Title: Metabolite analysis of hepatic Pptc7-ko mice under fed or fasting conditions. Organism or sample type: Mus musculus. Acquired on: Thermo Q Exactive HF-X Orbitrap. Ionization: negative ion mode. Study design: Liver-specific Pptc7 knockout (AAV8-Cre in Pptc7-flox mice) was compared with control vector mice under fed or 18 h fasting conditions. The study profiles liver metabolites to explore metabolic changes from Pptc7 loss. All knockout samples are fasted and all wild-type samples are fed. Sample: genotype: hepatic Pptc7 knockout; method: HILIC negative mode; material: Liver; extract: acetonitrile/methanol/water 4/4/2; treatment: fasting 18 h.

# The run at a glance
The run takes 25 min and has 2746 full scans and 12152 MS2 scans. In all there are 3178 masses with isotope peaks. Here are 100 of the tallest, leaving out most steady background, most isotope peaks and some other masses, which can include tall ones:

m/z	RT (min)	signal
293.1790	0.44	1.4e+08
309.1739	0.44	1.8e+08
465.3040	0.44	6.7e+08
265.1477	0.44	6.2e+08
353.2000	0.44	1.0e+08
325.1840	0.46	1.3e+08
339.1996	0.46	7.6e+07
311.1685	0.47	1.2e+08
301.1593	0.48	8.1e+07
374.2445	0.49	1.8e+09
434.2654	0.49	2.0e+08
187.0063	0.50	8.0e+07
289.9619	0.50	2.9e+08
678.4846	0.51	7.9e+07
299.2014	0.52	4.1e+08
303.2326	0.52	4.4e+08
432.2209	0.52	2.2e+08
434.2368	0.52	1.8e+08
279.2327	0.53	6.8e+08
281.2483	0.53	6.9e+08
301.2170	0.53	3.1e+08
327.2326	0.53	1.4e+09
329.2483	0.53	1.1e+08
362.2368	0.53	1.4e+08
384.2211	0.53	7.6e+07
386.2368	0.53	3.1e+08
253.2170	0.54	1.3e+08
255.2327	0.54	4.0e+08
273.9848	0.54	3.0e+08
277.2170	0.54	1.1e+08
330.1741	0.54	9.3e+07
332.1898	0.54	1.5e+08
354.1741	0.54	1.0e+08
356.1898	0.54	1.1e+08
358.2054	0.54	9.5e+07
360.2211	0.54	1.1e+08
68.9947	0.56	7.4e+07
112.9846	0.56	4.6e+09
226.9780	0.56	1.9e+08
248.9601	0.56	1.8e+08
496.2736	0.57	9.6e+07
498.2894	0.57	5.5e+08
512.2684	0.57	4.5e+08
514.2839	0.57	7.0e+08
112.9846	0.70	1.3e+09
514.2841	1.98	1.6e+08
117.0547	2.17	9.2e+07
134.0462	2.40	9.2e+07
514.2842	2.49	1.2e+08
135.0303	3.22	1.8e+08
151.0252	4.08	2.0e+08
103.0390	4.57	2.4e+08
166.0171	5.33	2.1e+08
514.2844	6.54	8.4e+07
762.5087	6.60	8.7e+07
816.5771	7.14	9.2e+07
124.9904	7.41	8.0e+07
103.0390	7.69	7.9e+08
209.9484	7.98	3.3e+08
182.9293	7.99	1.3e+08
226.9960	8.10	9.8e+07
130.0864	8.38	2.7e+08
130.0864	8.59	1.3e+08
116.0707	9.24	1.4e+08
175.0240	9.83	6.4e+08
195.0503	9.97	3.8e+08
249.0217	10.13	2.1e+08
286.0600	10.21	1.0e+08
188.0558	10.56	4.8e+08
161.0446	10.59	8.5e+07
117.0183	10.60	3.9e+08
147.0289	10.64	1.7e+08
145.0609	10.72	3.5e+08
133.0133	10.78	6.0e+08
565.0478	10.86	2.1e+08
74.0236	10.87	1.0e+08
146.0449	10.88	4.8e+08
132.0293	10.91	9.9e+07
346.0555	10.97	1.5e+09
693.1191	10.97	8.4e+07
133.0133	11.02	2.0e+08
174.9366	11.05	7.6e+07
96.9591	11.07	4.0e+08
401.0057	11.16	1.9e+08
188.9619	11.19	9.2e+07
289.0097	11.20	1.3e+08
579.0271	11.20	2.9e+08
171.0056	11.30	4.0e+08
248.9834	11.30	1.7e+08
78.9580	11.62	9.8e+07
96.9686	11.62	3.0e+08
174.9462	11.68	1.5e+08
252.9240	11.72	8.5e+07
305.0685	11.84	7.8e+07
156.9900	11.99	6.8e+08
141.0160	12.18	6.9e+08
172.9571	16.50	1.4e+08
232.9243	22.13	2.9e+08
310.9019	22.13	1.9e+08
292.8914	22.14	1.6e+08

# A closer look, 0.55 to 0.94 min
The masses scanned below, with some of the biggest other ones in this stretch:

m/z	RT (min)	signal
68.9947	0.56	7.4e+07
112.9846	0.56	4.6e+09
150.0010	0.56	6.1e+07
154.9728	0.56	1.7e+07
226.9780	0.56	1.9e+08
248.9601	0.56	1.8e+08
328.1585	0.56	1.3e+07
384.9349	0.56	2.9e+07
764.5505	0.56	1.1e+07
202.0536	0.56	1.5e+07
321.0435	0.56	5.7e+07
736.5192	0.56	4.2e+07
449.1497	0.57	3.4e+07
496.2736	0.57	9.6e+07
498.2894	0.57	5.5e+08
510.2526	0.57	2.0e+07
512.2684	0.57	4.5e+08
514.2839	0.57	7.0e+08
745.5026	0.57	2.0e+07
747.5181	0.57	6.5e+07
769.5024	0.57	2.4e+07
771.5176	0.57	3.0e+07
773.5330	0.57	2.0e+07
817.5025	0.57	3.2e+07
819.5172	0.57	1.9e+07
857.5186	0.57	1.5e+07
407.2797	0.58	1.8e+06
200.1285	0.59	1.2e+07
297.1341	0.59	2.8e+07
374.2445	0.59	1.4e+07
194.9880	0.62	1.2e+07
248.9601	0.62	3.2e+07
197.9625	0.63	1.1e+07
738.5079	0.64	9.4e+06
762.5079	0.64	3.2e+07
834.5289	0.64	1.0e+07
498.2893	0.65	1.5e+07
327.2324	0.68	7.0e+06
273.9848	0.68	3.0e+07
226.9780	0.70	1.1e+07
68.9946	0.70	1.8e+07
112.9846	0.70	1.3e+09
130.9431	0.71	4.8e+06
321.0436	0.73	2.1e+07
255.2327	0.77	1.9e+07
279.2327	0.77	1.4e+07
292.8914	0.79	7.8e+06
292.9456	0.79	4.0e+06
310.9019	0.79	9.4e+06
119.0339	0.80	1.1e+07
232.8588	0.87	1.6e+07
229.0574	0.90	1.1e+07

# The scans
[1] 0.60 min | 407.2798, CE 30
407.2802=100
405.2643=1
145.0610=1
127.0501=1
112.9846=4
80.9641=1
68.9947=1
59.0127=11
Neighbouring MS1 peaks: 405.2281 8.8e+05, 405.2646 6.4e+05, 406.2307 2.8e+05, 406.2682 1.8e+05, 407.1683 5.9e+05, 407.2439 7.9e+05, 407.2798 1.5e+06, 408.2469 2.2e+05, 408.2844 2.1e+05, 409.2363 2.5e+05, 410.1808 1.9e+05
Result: Ion formula probably C24H39O5-. A better scan would help confirm this.
Fragment ions: 59.0127 = C2H3O2-; 407.2802 = precursor

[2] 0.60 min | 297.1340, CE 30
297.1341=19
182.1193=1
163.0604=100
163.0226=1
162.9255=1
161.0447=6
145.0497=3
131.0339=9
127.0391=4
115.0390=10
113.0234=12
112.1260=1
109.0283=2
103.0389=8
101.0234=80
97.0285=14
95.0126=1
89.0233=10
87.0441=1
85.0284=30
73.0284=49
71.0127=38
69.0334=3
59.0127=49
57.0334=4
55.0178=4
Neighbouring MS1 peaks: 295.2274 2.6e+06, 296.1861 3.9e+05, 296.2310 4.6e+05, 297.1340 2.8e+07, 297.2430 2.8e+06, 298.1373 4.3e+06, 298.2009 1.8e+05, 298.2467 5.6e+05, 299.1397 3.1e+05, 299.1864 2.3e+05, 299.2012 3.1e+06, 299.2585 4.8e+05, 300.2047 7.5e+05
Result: Ion C15H21O6-, likely [M-H]- of C15H22O6; structure open.
Fragment ions: 59.0127 = C2H3O2-; 71.0127 = C3H3O2-; 73.0284 = C3H5O2-; 85.0284 = C4H5O2-; 89.0233 = C3H5O3-; 97.0285 = C5H5O2-; 101.0234 = C4H5O3-; 103.0389 = C4H7O3-; 113.0234 = C5H5O3-; 115.0390 = C5H7O3-; 131.0339 = C5H7O4-; 161.0447 = C6H9O5-; 163.0604 = C6H11O5-; 297.1341 = precursor

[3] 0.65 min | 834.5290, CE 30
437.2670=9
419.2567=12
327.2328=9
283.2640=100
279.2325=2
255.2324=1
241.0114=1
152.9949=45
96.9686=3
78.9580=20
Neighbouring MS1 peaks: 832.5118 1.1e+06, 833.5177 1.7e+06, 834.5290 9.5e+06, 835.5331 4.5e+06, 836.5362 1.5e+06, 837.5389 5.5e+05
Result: The ion is C46H77NO10P-.

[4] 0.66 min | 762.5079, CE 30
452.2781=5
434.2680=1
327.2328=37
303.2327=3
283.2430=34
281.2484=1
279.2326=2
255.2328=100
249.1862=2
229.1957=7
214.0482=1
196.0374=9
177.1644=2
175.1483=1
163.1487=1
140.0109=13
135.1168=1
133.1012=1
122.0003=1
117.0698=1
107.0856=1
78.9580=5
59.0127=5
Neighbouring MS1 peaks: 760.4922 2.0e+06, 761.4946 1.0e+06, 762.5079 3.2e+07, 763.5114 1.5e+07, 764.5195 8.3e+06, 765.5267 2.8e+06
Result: Fragments are those of a phosphatidylethanolamine. Mass fits PE 16:0_22:6, C43H74NO8P, as [M-H]-. Chain lengths come from the fragments; sn-positions and double-bond positions are open.
Fragment ions: 59.0127 = C2H3O2-; 78.9580 = O3P-; 140.0109 = C2H7NO4P-; 196.0374 = C5H11NO5P-; 229.1957 = C17H25-; 452.2781 = C28H38NO4-

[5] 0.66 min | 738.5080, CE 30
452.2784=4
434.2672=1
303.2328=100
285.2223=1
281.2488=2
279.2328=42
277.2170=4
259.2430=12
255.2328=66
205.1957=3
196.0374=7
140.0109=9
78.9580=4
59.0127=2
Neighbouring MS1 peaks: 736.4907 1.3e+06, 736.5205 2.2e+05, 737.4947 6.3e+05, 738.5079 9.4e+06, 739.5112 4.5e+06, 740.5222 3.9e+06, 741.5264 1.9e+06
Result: Fragments are those of a phosphatidylethanolamine. Mass fits PE 36:4, C41H74NO8P, as [M-H]-.
Fragment ions: 140.0109 = C2H7NO4P-; 196.0374 = C5H11NO5P-

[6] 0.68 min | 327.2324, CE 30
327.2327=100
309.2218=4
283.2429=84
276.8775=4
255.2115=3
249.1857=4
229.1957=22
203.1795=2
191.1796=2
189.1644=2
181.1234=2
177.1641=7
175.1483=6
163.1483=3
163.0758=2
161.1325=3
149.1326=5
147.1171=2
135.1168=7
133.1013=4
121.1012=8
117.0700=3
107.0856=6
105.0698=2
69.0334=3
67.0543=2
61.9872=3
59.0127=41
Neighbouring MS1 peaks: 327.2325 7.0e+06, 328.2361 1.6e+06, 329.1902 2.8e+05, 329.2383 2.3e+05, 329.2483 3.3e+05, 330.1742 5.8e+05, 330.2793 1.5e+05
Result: Tentatively the lipid FA 22:6 (C22H32O2, [M-H]-).

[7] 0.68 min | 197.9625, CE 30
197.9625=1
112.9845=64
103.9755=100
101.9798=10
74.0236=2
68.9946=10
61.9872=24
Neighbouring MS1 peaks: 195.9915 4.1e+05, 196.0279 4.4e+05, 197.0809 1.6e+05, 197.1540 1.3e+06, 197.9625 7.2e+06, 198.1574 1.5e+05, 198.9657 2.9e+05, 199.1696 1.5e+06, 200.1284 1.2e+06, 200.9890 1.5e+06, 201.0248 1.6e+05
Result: Likely inorganic or metal-containing ion.

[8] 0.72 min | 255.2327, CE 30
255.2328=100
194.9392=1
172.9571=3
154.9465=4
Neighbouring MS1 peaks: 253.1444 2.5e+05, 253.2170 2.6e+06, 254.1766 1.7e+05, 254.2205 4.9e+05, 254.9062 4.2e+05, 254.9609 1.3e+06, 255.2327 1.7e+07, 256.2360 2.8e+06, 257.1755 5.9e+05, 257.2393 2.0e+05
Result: Ion formula probably C16H31O2-. May be an in-source fragment.

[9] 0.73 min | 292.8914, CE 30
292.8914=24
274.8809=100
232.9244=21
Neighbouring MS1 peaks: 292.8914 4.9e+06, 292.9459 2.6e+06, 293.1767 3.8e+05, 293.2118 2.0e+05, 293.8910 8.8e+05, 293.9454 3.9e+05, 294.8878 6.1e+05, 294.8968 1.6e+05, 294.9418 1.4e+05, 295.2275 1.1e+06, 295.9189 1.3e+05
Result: Likely inorganic or metal-containing ion. A better scan would help confirm this.

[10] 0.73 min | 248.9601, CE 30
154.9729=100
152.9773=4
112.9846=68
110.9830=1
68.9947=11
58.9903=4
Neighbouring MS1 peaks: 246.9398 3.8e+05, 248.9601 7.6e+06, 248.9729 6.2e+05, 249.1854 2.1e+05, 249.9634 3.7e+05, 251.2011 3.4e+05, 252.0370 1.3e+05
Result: Likely inorganic or metal-containing ion.

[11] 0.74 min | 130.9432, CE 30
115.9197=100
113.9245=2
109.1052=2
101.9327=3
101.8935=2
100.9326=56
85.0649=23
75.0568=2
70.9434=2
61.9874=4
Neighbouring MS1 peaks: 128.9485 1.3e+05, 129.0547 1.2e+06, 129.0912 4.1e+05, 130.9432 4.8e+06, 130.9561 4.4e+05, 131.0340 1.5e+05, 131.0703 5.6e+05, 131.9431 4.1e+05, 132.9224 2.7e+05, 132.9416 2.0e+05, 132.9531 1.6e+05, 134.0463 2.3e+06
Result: Likely inorganic or metal-containing ion.

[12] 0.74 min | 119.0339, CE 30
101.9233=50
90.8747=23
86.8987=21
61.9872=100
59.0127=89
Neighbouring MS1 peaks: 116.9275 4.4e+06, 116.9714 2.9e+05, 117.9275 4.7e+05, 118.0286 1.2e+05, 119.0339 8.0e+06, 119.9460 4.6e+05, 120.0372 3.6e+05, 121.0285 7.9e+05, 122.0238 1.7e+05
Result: Possibly a dimer of the ion at 59.0127. Neutral losses: C2H4O2 to 59.0127.

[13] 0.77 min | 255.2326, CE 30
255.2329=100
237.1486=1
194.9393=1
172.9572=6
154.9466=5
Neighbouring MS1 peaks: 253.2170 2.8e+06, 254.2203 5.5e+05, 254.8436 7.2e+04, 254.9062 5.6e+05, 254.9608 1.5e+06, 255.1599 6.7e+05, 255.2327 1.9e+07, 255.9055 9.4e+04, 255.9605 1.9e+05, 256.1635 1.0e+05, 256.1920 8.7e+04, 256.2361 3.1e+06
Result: Ion C16H31O2-, likely [M-H]- of C16H32O2; structure open.

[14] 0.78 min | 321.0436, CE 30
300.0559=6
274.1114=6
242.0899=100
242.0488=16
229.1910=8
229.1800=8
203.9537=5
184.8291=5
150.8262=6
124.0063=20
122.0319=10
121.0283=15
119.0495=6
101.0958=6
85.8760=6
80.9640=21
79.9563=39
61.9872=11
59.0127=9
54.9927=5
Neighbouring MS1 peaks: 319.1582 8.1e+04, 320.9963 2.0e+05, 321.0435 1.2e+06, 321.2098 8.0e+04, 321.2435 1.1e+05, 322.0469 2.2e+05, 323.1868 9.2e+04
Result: Ion formula probably C15H13O6S-. A better scan would help confirm this. Some main peaks are unassigned, so the spectrum may be mixed.

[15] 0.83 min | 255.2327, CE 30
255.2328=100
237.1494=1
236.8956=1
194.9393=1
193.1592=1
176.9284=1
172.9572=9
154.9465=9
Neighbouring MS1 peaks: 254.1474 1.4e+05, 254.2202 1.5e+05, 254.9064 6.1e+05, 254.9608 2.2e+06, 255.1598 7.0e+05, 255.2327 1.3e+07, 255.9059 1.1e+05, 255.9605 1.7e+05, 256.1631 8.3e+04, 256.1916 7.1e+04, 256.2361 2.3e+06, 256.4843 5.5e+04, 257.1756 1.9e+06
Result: Ion C16H31O2-, likely [M-H]- of C16H32O2; structure open.

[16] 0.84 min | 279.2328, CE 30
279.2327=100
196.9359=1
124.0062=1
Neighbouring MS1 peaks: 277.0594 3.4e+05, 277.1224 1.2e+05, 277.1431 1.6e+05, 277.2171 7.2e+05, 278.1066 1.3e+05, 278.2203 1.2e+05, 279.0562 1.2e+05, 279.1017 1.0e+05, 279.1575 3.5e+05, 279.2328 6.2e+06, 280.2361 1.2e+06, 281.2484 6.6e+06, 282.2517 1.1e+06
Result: The ion is C18H31O2-. A better scan would help confirm this.

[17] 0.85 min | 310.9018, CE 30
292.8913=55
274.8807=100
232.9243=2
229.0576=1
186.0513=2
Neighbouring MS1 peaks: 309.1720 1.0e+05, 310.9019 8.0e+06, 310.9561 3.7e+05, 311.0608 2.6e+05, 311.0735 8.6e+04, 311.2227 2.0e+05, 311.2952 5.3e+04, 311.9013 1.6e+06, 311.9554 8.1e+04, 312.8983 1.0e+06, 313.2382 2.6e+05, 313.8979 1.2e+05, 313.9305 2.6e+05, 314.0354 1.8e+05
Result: Tentative formulas, best first: C5H5Cl2O9S- 0.11.

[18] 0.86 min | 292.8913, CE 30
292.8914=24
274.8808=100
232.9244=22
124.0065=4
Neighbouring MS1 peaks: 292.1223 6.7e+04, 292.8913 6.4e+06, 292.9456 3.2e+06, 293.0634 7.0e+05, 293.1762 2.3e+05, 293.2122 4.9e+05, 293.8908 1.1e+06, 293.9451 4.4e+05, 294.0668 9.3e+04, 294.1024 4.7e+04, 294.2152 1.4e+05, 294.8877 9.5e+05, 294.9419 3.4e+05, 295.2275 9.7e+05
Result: Ion formula probably C5H3Cl2O8S-.
Fragment ions: 232.9244 = C4H3Cl2O7- (COS lost); 274.8808 = C5HCl2O7S- (H2O lost); 292.8914 = precursor

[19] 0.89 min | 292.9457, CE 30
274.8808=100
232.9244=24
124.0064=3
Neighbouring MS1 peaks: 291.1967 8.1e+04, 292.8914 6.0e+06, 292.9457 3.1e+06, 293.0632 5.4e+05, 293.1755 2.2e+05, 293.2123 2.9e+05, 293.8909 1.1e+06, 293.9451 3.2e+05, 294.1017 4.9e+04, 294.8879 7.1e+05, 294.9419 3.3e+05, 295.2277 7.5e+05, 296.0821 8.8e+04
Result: Likely inorganic or metal-containing ion. A better scan would help confirm this. The spectrum may be mixed.

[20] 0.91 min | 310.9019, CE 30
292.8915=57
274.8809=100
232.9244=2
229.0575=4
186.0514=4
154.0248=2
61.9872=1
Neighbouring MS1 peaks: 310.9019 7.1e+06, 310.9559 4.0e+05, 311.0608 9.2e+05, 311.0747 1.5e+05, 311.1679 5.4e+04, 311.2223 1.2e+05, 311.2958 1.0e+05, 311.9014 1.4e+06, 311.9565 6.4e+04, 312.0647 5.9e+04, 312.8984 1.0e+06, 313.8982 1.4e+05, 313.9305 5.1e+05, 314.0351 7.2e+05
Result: Likely inorganic or metal-containing ion.

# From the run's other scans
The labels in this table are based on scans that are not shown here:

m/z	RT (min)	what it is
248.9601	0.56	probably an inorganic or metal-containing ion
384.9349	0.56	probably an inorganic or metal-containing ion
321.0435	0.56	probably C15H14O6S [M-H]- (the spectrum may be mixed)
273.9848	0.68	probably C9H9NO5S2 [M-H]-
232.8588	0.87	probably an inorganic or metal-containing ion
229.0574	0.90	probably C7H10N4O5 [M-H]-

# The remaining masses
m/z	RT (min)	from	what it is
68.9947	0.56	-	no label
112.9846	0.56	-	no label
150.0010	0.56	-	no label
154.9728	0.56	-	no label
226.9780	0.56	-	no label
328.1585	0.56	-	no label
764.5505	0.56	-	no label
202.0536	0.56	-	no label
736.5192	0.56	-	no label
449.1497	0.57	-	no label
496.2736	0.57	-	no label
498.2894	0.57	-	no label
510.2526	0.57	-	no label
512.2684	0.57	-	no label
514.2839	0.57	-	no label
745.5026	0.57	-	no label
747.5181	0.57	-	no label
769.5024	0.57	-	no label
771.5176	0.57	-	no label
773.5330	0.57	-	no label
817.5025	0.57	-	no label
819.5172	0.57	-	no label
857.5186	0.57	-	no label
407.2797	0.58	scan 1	tentatively C24H39O5-
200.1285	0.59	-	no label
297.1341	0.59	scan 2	probably C15H22O6 [M-H]-
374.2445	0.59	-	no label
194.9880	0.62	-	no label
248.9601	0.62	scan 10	probably an inorganic or metal-containing ion
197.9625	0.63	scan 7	probably an inorganic or metal-containing ion
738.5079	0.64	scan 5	PE 36:4, C41H74NO8P [M-H]-
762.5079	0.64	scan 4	PE 16:0_22:6, C43H74NO8P [M-H]-
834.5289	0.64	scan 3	probably C46H77NO10P-
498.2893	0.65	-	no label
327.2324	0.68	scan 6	tentatively FA 22:6, C22H32O2 [M-H]-
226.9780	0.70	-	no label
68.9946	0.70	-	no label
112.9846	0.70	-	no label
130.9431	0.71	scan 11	probably an inorganic or metal-containing ion
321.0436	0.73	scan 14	tentatively C15H13O6S- (the spectrum may be mixed)
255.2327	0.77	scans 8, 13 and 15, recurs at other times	probably C16H32O2 [M-H]- (perhaps background, or a peak's tail)
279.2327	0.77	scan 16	probably C18H31O2-
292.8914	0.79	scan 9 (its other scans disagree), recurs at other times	probably an inorganic or metal-containing ion (perhaps background, or a peak's tail)
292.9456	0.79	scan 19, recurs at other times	probably an inorganic or metal-containing ion (perhaps background, or a peak's tail)
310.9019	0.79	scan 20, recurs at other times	probably an inorganic or metal-containing ion (perhaps background, or a peak's tail)
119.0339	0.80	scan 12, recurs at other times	no label (perhaps background, or a peak's tail)